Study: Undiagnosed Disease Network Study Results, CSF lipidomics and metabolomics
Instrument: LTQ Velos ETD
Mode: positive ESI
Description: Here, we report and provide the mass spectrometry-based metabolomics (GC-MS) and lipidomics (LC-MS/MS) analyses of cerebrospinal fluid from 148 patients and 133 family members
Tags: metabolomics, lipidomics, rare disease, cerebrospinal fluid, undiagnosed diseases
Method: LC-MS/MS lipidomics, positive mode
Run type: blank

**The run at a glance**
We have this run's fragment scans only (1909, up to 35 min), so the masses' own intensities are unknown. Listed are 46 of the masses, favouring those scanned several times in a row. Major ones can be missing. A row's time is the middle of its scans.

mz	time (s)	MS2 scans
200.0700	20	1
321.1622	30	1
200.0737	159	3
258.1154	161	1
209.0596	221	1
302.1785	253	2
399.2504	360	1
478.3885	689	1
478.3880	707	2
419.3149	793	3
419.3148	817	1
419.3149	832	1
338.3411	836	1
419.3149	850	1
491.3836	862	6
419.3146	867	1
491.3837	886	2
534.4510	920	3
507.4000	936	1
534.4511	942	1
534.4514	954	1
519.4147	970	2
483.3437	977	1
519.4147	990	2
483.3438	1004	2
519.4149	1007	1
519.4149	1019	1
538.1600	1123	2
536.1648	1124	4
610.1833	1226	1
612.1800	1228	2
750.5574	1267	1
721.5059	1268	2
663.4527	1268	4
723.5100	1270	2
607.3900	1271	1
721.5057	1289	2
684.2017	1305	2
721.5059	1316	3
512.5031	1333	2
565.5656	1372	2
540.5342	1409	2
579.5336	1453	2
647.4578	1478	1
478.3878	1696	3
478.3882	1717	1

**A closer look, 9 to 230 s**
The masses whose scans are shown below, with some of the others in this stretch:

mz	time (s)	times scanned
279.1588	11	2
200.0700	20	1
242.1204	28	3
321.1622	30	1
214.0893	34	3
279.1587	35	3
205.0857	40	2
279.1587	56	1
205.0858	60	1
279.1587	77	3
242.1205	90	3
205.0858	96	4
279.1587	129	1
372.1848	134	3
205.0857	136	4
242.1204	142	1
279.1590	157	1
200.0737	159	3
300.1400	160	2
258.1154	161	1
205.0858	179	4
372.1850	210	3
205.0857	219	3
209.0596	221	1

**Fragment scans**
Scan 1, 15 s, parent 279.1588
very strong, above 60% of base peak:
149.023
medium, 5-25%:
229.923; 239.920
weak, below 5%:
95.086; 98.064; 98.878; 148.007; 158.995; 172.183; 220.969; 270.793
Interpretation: Likely formula C16H22O4 ([M+H]+, ion C16H23O4+). A better scan would help confirm this. Confidence 0.93.
Peak assignments: m/z 149.023 C8H5O3+

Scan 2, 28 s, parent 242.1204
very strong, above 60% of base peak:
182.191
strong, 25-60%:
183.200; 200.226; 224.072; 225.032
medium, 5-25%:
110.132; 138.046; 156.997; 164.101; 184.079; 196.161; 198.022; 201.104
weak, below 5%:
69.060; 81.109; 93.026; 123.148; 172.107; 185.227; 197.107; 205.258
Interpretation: Ion formula probably C12H20NO2S+. A better scan would help confirm this. Some main peaks are unassigned, so the spectrum may be mixed.

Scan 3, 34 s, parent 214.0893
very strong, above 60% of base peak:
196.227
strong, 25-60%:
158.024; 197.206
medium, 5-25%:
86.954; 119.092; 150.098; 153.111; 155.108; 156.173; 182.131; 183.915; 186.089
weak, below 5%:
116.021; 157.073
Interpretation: Ion formula probably C10H16NO2S+. A better scan would help confirm this. Some main peaks are unassigned, so the spectrum may be mixed.

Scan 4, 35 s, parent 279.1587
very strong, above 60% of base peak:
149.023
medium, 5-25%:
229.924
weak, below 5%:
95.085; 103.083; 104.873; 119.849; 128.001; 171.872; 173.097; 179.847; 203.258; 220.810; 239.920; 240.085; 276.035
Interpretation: Likely formula C16H22O4 ([M+H]+, ion C16H23O4+). Confidence 0.91. Likely class: Benzene and substituted derivatives.
Peak assignments: m/z 149.023 C8H5O3+

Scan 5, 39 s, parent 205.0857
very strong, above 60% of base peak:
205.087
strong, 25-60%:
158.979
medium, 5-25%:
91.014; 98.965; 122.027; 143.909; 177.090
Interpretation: Ion formula probably C12H13O3+. A better scan would help confirm this.

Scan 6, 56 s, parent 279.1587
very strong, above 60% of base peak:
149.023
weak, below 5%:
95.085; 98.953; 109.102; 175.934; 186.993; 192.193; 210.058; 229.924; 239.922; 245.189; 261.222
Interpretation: Likely formula C16H22O4 ([M+H]+, ion C16H23O4+). Confidence 0.91. Likely class: Benzene and substituted derivatives.
Peak assignments: m/z 149.023 C8H5O3+

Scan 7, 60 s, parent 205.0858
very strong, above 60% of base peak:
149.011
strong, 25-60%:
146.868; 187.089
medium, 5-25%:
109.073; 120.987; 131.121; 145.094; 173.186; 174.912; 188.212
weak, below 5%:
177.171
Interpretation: Ion formula probably C12H13O3+. May be an in-source fragment. Some main peaks are unassigned, so the spectrum may be mixed.

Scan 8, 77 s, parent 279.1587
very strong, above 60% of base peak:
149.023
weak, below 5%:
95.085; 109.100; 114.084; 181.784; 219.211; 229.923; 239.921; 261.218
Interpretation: Likely formula C16H22O4 ([M+H]+, ion C16H23O4+). Confidence 0.92.
Peak assignments: m/z 149.023 C8H5O3+

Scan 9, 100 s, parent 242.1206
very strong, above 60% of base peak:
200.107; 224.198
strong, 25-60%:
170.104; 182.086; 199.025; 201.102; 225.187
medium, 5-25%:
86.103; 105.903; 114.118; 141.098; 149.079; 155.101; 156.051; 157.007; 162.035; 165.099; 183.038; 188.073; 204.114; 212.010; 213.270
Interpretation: Ion formula probably C12H20NO2S+. A better scan would help confirm this. Some main peaks are unassigned, so the spectrum may be mixed.

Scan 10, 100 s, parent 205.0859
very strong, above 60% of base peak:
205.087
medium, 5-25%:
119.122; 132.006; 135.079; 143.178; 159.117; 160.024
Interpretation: Ion formula probably C12H13O3+. A better scan would help confirm this.

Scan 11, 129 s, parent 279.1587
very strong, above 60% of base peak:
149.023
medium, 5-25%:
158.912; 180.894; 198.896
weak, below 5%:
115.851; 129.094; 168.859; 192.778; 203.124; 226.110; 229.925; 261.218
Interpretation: Likely formula C16H22O4 ([M+H]+, ion C16H23O4+). Confidence 0.81. Likely class: Benzene and substituted derivatives.
Ranked candidates for C16H22O4 [M+H]+: Diisobutyl phthalate, CC(C)COC(=O)c1ccccc1C(=O)OCC(C)C 11% | Octyl hydrogen phthalate, CCCCCCCCOC(=O)c1ccccc1C(=O)O 5% | Dibutyl phthalate, CCCCOC(=O)c1ccccc1C(=O)OCCCC 4% | other 80%
Peak assignments: m/z 149.023 C8H5O3+

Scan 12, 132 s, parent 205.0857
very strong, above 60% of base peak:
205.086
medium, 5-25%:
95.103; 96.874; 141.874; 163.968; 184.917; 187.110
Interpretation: Ion formula probably C12H13O3+. A better scan would help confirm this.

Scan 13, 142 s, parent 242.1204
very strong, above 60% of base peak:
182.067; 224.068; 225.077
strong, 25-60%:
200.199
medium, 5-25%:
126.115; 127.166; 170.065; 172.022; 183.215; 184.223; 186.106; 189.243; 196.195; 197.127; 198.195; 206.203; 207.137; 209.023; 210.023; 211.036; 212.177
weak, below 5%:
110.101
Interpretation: Ion formula probably C12H20NO2S+. A better scan would help confirm this. Some main peaks are unassigned, so the spectrum may be mixed.

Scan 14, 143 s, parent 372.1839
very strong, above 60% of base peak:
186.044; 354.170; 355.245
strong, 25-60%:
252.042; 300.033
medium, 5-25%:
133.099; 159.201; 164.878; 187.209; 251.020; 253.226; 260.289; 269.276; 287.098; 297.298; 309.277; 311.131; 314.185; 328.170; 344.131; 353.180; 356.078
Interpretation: Ion formula probably C21H26NO5+. A better scan would help confirm this.

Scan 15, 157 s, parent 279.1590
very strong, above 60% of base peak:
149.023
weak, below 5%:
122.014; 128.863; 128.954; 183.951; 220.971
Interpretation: Likely formula C16H22O4 ([M+H]+, ion C16H23O4+). Confidence 0.98. Likely class: Benzene and substituted derivatives.
Peak assignments: m/z 149.023 C8H5O3+

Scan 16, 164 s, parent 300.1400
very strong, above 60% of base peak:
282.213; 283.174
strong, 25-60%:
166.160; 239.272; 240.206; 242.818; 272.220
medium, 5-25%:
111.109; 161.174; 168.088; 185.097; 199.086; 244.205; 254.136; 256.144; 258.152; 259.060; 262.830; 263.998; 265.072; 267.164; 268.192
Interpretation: Neutral losses: CH2O2 to 254.136. By mass alone: 166.160 C11H20N+. No confident formula. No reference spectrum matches.

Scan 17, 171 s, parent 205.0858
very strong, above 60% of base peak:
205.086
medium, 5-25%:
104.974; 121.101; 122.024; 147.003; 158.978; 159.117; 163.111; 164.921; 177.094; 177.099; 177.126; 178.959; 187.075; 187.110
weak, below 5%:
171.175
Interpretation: Ion formula probably C12H13O3+. A better scan would help confirm this.

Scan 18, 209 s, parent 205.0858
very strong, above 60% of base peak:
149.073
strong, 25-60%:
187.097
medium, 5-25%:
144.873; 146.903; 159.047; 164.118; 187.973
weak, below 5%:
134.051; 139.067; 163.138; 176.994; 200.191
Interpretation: Ion formula probably C12H13O3+. A better scan would help confirm this. Some main peaks are unassigned, so the spectrum may be mixed.

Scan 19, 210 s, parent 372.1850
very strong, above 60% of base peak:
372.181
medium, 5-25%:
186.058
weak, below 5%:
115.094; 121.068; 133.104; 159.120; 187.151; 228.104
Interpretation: Tentative formulas, best first: C18H30NO5S+ 0.35. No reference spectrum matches.

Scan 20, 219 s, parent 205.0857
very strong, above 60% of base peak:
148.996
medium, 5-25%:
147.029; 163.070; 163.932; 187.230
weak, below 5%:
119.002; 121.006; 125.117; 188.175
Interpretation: Ion formula probably C12H13O3+. A better scan would help confirm this. Some main peaks are unassigned, so the spectrum may be mixed.

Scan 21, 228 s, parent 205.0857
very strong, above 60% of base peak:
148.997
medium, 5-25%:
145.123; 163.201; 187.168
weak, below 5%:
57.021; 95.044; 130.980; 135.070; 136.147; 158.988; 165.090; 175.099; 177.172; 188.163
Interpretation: Ion formula probably C12H13O3+. A better scan would help confirm this. Some main peaks are unassigned, so the spectrum may be mixed.

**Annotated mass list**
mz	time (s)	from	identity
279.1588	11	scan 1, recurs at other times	probably C16H22O4 [M+H]+ (perhaps background, or a peak's tail)
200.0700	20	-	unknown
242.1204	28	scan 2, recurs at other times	tentatively C12H20NO2S+ (the spectrum may be mixed) (perhaps background, or a peak's tail)
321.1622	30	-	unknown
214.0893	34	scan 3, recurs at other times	tentatively C10H16NO2S+ (the spectrum may be mixed) (perhaps background, or a peak's tail)
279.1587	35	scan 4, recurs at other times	probably C16H22O4 [M+H]+ (perhaps background, or a peak's tail)
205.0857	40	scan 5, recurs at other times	tentatively C12H13O3+ (perhaps background, or a peak's tail)
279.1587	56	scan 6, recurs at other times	probably C16H22O4 [M+H]+ (perhaps background, or a peak's tail)
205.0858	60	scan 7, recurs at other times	tentatively C12H13O3+ (the spectrum may be mixed) (perhaps background, or a peak's tail)
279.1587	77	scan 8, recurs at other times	probably C16H22O4 [M+H]+ (perhaps background, or a peak's tail)
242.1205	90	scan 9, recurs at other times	tentatively C12H20NO2S+ (the spectrum may be mixed) (perhaps background, or a peak's tail)
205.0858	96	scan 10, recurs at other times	tentatively C12H13O3+ (perhaps background, or a peak's tail)
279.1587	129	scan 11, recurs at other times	probably C16H22O4 [M+H]+ (perhaps background, or a peak's tail)
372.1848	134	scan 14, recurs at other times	tentatively C21H26NO5+ (perhaps background, or a peak's tail)
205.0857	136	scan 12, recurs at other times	tentatively C12H13O3+ (perhaps background, or a peak's tail)
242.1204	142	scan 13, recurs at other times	tentatively C12H20NO2S+ (the spectrum may be mixed) (perhaps background, or a peak's tail)
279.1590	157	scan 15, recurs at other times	probably C16H22O4 [M+H]+ (perhaps background, or a peak's tail)
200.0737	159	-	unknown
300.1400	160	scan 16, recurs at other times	unknown (perhaps background, or a peak's tail)
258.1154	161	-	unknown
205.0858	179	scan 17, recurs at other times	tentatively C12H13O3+ (perhaps background, or a peak's tail)
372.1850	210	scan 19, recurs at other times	unknown (perhaps background, or a peak's tail)
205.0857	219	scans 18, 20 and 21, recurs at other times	tentatively C12H13O3+ (the spectrum may be mixed) (perhaps background, or a peak's tail)
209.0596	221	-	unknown